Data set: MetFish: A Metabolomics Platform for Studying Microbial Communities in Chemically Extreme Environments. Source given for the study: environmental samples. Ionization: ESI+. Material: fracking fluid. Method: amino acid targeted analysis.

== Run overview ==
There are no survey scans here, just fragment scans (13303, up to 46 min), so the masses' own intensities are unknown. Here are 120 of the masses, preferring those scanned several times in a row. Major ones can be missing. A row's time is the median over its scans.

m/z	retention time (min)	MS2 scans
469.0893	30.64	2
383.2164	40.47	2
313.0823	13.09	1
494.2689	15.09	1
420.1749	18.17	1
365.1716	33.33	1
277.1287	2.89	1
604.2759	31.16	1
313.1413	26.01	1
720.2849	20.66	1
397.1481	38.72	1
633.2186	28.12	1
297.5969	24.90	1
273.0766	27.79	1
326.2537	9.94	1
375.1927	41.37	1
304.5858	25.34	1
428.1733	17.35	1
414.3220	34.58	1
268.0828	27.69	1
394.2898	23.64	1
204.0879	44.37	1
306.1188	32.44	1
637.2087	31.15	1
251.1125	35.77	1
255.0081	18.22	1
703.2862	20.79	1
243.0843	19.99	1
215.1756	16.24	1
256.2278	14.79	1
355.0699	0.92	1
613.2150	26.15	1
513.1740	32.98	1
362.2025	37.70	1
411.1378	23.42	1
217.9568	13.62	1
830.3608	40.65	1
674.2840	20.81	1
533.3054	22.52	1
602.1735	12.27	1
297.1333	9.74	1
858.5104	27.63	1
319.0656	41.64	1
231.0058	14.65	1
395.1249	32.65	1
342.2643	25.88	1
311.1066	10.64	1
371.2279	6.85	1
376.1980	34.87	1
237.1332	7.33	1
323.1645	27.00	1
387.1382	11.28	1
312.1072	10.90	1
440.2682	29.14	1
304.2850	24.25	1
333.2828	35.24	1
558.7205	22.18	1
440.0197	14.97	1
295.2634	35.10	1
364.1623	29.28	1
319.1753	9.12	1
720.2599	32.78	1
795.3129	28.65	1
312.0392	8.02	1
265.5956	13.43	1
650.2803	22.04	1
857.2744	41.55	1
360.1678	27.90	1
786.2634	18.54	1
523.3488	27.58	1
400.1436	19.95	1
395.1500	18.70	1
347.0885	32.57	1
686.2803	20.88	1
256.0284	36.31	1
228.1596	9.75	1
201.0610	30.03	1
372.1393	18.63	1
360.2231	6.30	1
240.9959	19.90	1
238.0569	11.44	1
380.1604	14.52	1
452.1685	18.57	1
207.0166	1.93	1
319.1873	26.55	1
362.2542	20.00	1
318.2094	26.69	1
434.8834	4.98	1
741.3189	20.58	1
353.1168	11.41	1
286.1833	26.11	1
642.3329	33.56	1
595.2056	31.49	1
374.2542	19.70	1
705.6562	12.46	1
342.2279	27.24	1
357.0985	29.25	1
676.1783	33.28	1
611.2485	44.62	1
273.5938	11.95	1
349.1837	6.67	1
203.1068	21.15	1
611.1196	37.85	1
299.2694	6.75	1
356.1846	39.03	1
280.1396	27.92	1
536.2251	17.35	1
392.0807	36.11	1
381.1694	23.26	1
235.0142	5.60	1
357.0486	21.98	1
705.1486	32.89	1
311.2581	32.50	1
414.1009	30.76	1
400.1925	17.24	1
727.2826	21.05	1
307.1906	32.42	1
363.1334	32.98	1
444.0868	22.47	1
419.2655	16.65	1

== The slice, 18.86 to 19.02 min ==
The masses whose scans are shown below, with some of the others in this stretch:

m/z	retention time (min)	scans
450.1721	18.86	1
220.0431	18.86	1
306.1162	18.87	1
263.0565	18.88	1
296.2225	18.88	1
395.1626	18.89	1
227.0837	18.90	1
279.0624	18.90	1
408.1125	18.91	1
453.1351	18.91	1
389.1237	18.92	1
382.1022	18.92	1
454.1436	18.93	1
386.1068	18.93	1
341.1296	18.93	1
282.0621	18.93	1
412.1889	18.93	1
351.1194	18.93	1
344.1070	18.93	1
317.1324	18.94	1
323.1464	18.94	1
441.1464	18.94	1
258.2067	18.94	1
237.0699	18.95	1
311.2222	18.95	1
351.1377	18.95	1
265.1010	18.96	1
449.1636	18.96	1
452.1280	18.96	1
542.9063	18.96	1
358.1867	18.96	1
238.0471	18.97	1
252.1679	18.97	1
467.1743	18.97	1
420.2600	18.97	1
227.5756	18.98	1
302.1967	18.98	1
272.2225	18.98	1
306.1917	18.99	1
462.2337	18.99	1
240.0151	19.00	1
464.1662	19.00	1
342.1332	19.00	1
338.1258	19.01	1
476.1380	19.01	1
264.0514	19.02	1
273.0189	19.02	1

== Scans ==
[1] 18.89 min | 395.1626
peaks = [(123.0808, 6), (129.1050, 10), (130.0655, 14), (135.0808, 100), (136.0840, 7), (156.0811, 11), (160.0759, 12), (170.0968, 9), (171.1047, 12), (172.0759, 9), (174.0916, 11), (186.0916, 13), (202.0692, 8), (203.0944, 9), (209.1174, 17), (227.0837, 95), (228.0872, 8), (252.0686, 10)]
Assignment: Tentatively CC(C)(c1ccc(OCC(O)CO)cc1)c1ccc(OCC(O)CCl)cc1 (C21H27ClO5, [M+H]+). (p = 0.62).
Possible structures for C21H27ClO5 [M+H]+ (probability): 0.62 CC(C)(c1ccc(OCC(O)CO)cc1)c1ccc(OCC(O)CCl)cc1; 0.07 CC(C)(c1ccc(OCC(O)CO)cc1)c1ccc(OCC(Cl)CO)cc1; 0.03 CC(C)(c1ccc(OCC(O)CO)cc1)c1ccccc1OCC(O)CCl; 0.28 something else
Peak formulas, by exact mass: 227.0837 C12H16ClO2+; 209.1174 C12H17O3+; 135.0808 C9H11O+; 123.0808 C8H11O+

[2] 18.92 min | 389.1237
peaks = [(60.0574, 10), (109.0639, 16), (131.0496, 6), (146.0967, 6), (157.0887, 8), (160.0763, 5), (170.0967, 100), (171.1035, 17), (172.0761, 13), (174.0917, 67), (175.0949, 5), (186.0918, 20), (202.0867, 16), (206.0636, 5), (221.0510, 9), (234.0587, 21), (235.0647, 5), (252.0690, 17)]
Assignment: Small ions: 146.0967 C10H12N+.

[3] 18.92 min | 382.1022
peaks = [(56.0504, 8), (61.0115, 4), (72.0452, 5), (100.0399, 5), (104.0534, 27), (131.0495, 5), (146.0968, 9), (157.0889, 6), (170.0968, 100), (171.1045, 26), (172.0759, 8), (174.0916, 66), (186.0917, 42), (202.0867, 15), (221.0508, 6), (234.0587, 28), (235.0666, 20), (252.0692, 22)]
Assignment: Small ions: 146.0968 C10H12N+, 56.0504 C3H6N+.

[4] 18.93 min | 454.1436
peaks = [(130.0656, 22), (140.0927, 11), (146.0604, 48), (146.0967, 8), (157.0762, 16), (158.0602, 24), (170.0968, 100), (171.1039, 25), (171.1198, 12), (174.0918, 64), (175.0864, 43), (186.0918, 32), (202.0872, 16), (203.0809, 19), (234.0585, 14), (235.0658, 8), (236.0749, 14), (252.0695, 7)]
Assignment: Ion C23H24N3O5S+, likely [M+H]+ of C23H23N3O5S; structure open. (p = 0.86).
Possible structures for C23H23N3O5S [M+H]+ (probability): 0.11 CN(C)c1cccc2c(S(=O)(=O)NC(Cc3c[nH]c4ccc(O)cc34)C(=O)O)cccc12 (in silico); 0.89 something else
Peak formulas, by exact mass: 252.0695 C12H14NO3S+; 236.0749 C12H14NO2S+; 234.0585 C12H12NO2S+; 202.0872 C12H12NO2+; 186.0918 C12H12NO+; 158.0602 C10H8NO+; 157.0762 C10H9N2+; 146.0967 C10H12N+; 146.0604 C9H8NO+; 130.0656 C9H8N+

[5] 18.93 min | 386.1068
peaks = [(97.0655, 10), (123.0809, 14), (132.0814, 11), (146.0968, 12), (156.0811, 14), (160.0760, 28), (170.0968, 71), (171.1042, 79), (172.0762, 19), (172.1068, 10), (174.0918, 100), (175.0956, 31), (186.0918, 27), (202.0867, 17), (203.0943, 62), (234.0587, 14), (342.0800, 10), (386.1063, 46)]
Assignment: Ion C20H20NO5S+, likely [M+H]+ of C20H19NO5S; structure open. (p = 0.85). Class: Naphthalenes.
Peak formulas, by exact mass: 386.1063 precursor; 342.0800 C18H16NO4S+; 234.0587 C12H12NO2S+; 203.0943 C12H13NO2+•; 202.0867 C12H12NO2+; 186.0918 C12H12NO+; 172.0762 C11H10NO+; 160.0760 C10H10NO+; 156.0811 C11H10N+; 146.0968 C10H12N+; 132.0814 C9H10N+; 123.0809 C8H11O+; 97.0655 C6H9O+

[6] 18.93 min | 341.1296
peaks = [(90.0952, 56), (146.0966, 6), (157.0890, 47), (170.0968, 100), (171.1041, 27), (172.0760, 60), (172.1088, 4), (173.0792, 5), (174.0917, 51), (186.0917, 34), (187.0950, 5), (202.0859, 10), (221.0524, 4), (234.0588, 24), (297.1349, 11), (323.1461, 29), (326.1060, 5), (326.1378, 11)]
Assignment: Small ions: 146.0966 C10H12N+.

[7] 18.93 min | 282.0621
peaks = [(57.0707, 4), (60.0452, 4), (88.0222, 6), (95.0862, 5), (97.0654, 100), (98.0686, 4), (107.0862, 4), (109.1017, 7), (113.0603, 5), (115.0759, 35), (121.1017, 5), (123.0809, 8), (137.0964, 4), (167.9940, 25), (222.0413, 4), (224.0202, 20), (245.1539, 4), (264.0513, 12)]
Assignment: Ion C13H16NO2S2+, likely [M+H]+ of C13H15NO2S2; structure open. (p = 0.88). Class: Benzothiazoles.
Possible structures for C13H15NO2S2 [M+H]+ (probability): 0.07 CC(=O)CC(O)CCSc1nc2ccccc2s1 (in silico); 0.05 CC(=O)CC(C)(O)CSc1nc2ccccc2s1 (in silico); 0.88 something else
Peak formulas, by exact mass: 224.0202 C10H10NOS2+; 167.9940 C7H6NS2+; 123.0809 C8H11O+; 121.1017 C9H13+; 115.0759 C6H11O2+; 113.0603 C6H9O2+; 109.1017 C8H13+; 97.0654 C6H9O+; 95.0862 C7H11+; 88.0222 C3H6NS+; 57.0707 C4H9+

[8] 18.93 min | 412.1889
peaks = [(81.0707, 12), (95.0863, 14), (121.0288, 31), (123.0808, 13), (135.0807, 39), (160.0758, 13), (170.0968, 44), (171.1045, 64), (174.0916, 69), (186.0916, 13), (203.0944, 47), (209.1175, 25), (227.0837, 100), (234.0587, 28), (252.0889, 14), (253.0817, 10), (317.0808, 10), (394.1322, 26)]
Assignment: Elutes with scan 1, and the two masses fit one molecule, C21H27ClO5, as [M+H]+ there and [M+NH4]+ here. The ion is then C21H31ClNO5+.
Peak formulas, by exact mass: 252.0889 C12H14NO5+; 227.0837 C12H16ClO2+; 209.1175 C12H17O3+; 203.0944 C12H13NO2+•; 186.0916 C12H12NO+; 160.0758 C10H10NO+; 135.0807 C9H11O+; 123.0808 C8H11O+; 121.0288 C7H5O2+; 95.0863 C7H11+; 81.0707 C6H9+

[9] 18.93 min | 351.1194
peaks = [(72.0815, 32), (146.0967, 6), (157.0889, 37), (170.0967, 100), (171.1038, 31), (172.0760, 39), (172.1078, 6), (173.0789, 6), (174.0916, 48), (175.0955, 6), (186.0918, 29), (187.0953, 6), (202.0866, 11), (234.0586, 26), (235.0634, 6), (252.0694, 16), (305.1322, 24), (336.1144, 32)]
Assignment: Small ions: 146.0967 C10H12N+, 72.0815 C4H10N+.

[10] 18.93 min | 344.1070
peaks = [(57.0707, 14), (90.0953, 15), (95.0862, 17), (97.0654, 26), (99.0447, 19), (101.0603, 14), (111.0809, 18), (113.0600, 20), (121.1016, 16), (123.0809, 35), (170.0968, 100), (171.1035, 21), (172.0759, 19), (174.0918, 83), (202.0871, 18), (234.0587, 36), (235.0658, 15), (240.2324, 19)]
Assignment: Ion C17H18N3O3S+, likely [M+H]+ of C17H17N3O3S; structure open. (p = 0.80).
Peak formulas, by exact mass: 234.0587 C12H12NO2S+; 202.0871 C12H12NO2+; 172.0759 C11H10NO+; 123.0809 C8H11O+; 121.1016 C9H13+; 113.0600 C6H9O2+; 111.0809 C7H11O+; 101.0603 C5H9O2+; 99.0447 C5H7O2+; 97.0654 C6H9O+; 95.0862 C7H11+; 57.0707 C4H9+

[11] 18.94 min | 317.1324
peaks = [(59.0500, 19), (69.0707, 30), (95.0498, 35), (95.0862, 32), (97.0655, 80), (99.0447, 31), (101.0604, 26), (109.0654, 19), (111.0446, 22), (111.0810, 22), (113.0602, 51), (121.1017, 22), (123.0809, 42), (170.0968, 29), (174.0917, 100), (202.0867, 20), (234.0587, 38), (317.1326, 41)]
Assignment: Best ion formula, uncertain: C17H21N2O2S+. Another ion of the same compound would help confirm this. (p = 0.56).
Peak formulas, by exact mass: 317.1326 precursor; 234.0587 C12H12NO2S+; 202.0867 C12H12NO2+; 123.0809 C8H11O+; 121.1017 C9H13+; 113.0602 C6H9O2+; 111.0810 C7H11O+; 111.0446 C6H7O2+; 109.0654 C7H9O+; 101.0604 C5H9O2+; 99.0447 C5H7O2+; 97.0655 C6H9O+; 95.0862 C7H11+; 95.0498 C6H7O+; 69.0707 C5H9+; 59.0500 C3H7O+

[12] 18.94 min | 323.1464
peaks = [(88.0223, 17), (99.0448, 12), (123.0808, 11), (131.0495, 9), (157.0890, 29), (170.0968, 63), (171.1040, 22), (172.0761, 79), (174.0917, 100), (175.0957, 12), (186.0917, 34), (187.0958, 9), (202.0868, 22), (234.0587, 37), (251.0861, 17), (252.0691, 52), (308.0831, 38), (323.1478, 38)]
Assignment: Small ions: 99.0448 C5H7O2+.

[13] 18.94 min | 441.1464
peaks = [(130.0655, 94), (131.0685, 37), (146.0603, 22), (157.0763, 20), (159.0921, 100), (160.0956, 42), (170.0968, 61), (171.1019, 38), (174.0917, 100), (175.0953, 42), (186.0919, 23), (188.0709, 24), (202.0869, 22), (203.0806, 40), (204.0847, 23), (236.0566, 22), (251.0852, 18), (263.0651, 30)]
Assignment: Small ions: 159.0921 C10H11N2+, 157.0763 C10H9N2+, 130.0655 C9H8N+. Possible markers: 159.0921 (tryptophan immonium), 130.0655 (indole methylene).

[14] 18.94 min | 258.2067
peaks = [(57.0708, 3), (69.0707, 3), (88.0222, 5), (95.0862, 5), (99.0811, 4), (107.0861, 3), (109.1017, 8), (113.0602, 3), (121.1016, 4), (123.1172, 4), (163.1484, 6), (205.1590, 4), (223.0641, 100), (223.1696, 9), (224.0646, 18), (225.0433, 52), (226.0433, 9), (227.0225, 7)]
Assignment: Best ion formula, uncertain: C14H28NO3+. Much of the strong signal is not assigned to this ion.

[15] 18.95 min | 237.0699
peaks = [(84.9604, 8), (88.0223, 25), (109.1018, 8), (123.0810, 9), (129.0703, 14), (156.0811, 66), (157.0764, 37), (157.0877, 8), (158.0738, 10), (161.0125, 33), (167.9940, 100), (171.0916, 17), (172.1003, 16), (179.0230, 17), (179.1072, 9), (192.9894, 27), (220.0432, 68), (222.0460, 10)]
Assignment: Best ion formula, uncertain: C11H13N2O2S+. Another ion of the same compound would help confirm this. (p = 0.83).
Peak formulas, by exact mass: 220.0432 C11H10NO2S+; 172.1003 C11H12N2+•; 158.0738 C11H10O+•; 157.0764 C10H9N2+; 156.0811 C11H10N+; 129.0703 C10H9+; 123.0810 C8H11O+; 109.1018 C8H13+; 88.0223 C3H6NS+

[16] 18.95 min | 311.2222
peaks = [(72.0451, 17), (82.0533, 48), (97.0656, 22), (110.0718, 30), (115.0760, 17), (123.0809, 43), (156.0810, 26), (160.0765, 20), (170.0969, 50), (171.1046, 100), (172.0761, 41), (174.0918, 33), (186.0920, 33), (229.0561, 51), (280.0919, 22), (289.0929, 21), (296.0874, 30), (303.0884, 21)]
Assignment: Best ion formula, uncertain: C18H31O4+. The call may need more than this one scan. Much of the strong signal is not assigned to this ion.

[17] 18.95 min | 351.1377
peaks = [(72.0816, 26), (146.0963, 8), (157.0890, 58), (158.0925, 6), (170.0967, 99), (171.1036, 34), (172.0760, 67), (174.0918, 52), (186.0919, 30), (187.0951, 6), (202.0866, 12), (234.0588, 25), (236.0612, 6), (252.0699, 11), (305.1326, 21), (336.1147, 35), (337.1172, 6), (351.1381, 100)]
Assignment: Ion C17H23N2O4S+, likely [M+H]+ of C17H22N2O4S; structure open. (p = 0.99). Class: Naphthalenes.
Possible structures for C17H22N2O4S [M+H]+ (probability): 0.46 CC(C)C(NS(=O)(=O)c1cccc2c(N(C)C)cccc12)C(=O)O; 0.05 CCCC(NS(=O)(=O)c1cccc2c(N(C)C)cccc12)C(=O)O; 0.49 something else
Peak formulas, by exact mass: 351.1381 precursor; 336.1147 C16H20N2O4S+•; 305.1326 C16H21N2O2S+; 252.0699 C12H14NO3S+; 234.0588 C12H12NO2S+; 202.0866 C12H12NO2+; 186.0919 C12H12NO+; 172.0760 C11H10NO+; 157.0890 C11H11N+•; 146.0963 C10H12N+; 72.0816 C4H10N+

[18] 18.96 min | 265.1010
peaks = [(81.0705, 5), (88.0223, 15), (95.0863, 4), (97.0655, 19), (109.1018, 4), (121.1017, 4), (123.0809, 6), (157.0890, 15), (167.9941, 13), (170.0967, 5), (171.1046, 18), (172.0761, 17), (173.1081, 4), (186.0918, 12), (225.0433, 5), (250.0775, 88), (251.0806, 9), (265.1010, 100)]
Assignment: Best ion formula, uncertain: C13H17N2O2S+. (p = 0.54).
Peak formulas, by exact mass: 265.1010 precursor; 250.0775 C12H14N2O2S+•; 186.0918 C12H12NO+; 172.0761 C11H10NO+; 157.0890 C11H11N+•; 123.0809 C8H11O+; 121.1017 C9H13+; 109.1018 C8H13+; 97.0655 C6H9O+; 95.0863 C7H11+; 88.0223 C3H6NS+; 81.0705 C6H9+

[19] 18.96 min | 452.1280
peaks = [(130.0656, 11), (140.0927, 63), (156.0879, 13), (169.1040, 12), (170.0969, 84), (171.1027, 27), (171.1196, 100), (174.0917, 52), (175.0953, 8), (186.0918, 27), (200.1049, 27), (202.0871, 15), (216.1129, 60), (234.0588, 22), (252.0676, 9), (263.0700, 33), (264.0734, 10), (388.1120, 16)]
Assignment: Losses from the precursor: CH2O2 + H2O to 388.1120. Small ions: 130.0656 C9H8N+.

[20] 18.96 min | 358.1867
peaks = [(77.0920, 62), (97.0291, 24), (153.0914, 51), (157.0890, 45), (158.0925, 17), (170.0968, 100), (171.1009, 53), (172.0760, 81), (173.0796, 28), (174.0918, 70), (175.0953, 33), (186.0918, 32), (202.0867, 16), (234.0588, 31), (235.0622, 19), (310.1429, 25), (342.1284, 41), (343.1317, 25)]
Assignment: Small ions: 97.0291 C5H5O2+. Tentative formulas, best first: C17H28NO7+, score 0.44.

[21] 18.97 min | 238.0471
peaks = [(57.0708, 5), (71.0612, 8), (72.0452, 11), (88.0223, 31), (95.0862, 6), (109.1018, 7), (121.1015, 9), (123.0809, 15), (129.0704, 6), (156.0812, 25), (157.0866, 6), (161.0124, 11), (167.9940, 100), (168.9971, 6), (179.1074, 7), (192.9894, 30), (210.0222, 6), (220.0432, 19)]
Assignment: Ion C10H12N3S2+, likely [M+H]+ of C10H11N3S2; structure open. (p = 0.77).
Possible structures for C10H11N3S2 [M+H]+ (probability): 0.20 3-(1,3-benzothiazol-2-yl)-1,1-dimethylthiourea, CN(C)C(=S)Nc1nc2ccccc2s1; 0.80 something else
Peak formulas, by exact mass: 192.9894 C8H5N2S2+; 167.9940 C7H6NS2+; 88.0223 C3H6NS+; 71.0612 C3H7N2+; 57.0708 C4H9+

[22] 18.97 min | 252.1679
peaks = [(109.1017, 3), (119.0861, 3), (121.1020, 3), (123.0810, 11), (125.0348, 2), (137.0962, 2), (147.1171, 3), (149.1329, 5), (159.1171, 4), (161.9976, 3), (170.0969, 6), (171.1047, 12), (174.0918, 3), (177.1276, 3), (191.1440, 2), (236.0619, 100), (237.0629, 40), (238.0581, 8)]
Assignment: Unassigned.

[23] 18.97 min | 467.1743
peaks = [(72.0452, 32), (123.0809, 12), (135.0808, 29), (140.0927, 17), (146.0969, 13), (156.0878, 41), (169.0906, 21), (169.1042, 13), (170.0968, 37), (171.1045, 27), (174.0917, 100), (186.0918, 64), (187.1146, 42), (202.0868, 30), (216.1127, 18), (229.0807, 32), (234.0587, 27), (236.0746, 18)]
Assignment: Small ions: 146.0969 C10H12N+, 123.0809 C8H11O+, 72.0452 C3H6NO+.

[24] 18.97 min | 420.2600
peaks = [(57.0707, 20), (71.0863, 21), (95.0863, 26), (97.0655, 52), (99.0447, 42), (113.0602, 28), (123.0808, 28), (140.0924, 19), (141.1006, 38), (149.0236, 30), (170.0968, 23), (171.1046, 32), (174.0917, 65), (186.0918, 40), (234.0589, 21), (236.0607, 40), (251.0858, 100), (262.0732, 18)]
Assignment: Small ions: 123.0808 C8H11O+, 113.0602 C6H9O2+, 99.0447 C5H7O2+, 97.0655 C6H9O+, 95.0863 C7H11+, 71.0863 C5H11+, 57.0707 C4H9+.

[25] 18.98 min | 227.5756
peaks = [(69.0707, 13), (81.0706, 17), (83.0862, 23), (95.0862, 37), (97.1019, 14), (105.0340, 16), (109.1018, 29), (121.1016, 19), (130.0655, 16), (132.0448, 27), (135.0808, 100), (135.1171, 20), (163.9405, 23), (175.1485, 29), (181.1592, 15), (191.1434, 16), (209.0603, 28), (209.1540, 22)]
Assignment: No confident match or formula.

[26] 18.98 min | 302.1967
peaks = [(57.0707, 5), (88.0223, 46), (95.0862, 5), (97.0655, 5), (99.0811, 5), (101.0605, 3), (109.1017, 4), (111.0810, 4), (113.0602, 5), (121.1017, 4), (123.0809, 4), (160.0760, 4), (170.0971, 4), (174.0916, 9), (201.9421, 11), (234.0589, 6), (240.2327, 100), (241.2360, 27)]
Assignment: Ion C15H28NO5+, likely [M+NH4]+ of C15H24O5; structure open. Much of the strong signal is not assigned to this ion.

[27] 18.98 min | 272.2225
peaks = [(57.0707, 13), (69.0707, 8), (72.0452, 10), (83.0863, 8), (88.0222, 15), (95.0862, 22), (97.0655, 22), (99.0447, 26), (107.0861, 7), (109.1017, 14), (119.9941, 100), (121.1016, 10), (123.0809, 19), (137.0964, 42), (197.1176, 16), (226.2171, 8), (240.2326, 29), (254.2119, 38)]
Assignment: Composition C15H30NO3+; not identified further. (p = 0.96).
Peak formulas, by exact mass: 254.2119 C15H28NO2+; 226.2171 C14H28NO+; 137.0964 C9H13O+; 123.0809 C8H11O+; 121.1016 C9H13+; 109.1017 C8H13+; 107.0861 C8H11+; 99.0447 C5H7O2+; 97.0655 C6H9O+; 95.0862 C7H11+; 83.0863 C6H11+; 69.0707 C5H9+; 57.0707 C4H9+

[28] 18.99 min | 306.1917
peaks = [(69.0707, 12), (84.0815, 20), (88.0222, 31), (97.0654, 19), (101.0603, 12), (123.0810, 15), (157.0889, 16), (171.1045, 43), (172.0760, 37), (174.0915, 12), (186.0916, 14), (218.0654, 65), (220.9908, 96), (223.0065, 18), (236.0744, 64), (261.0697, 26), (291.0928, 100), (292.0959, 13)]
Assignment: Small ions: 101.0603 C5H9O2+, 97.0654 C6H9O+, 84.0815 C5H10N+, 69.0707 C5H9+. Possible markers: 84.0815 (lysine or pipecolate immonium).

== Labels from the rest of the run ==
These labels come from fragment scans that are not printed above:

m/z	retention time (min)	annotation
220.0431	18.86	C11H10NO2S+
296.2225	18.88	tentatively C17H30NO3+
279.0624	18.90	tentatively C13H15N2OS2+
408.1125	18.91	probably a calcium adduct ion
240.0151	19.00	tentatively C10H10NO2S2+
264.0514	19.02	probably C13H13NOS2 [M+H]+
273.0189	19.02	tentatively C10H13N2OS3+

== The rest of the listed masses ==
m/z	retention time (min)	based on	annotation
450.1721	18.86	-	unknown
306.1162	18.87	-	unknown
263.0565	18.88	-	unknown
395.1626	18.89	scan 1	tentatively CC(C)(c1ccc(OCC(O)CO)cc1)c1ccc(OCC(O)CCl)cc1, C21H27ClO5 [M+H]+
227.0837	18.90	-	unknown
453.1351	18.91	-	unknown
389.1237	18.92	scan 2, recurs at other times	unknown (perhaps background, or a peak's tail)
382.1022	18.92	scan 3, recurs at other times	unknown (perhaps background, or a peak's tail)
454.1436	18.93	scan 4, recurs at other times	probably C23H23N3O5S [M+H]+ (perhaps background, or a peak's tail)
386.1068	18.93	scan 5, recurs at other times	probably C20H19NO5S [M+H]+ (perhaps background, or a peak's tail)
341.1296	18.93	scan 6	unknown
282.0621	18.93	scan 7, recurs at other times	probably C13H15NO2S2 [M+H]+ (perhaps background, or a peak's tail)
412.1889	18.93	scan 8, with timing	probably [M+NH4]+ of the molecule that gives 395.1626 (tentatively CC(C)(c1ccc(OCC(O)CO)cc1)c1ccc(OCC(O)CCl)cc1)
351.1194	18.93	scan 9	unknown
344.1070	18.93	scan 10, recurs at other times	probably C17H17N3O3S [M+H]+ (perhaps background, or a peak's tail)
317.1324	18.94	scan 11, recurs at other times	tentatively C17H21N2O2S+ (perhaps background, or a peak's tail)
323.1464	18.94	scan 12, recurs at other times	unknown (perhaps background, or a peak's tail)
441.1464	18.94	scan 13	unknown
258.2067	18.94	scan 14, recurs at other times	tentatively C14H28NO3+ (the spectrum may be mixed) (perhaps background, or a peak's tail)
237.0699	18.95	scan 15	tentatively C11H13N2O2S+
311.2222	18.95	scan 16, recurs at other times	tentatively C18H31O4+ (the spectrum may be mixed) (perhaps background, or a peak's tail)
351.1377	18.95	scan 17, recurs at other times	probably C17H22N2O4S [M+H]+ (perhaps background, or a peak's tail)
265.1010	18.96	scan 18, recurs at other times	tentatively C13H17N2O2S+ (perhaps background, or a peak's tail)
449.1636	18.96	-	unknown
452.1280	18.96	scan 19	unknown
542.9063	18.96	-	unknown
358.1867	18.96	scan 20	unknown
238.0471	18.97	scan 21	probably C10H11N3S2 [M+H]+
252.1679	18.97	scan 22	unknown
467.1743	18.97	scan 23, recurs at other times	unknown (perhaps background, or a peak's tail)
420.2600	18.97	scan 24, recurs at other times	unknown (perhaps background, or a peak's tail)
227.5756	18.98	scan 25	unknown
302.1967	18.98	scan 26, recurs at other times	probably C15H24O5 [M+NH4]+ (the spectrum may be mixed) (perhaps background, or a peak's tail)
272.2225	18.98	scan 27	C15H30NO3+
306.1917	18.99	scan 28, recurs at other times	unknown (perhaps background, or a peak's tail)
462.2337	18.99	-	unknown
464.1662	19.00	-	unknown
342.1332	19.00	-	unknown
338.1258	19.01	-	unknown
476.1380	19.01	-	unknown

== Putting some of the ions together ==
- At 18.89 min, 2 masses probably come from one molecule, tentatively CC(C)(c1ccc(OCC(O)CO)cc1)c1ccc(OCC(O)CCl)cc1 (C21H27ClO5): 395.1626 [M+H]+ and 412.1889 [M+NH4]+.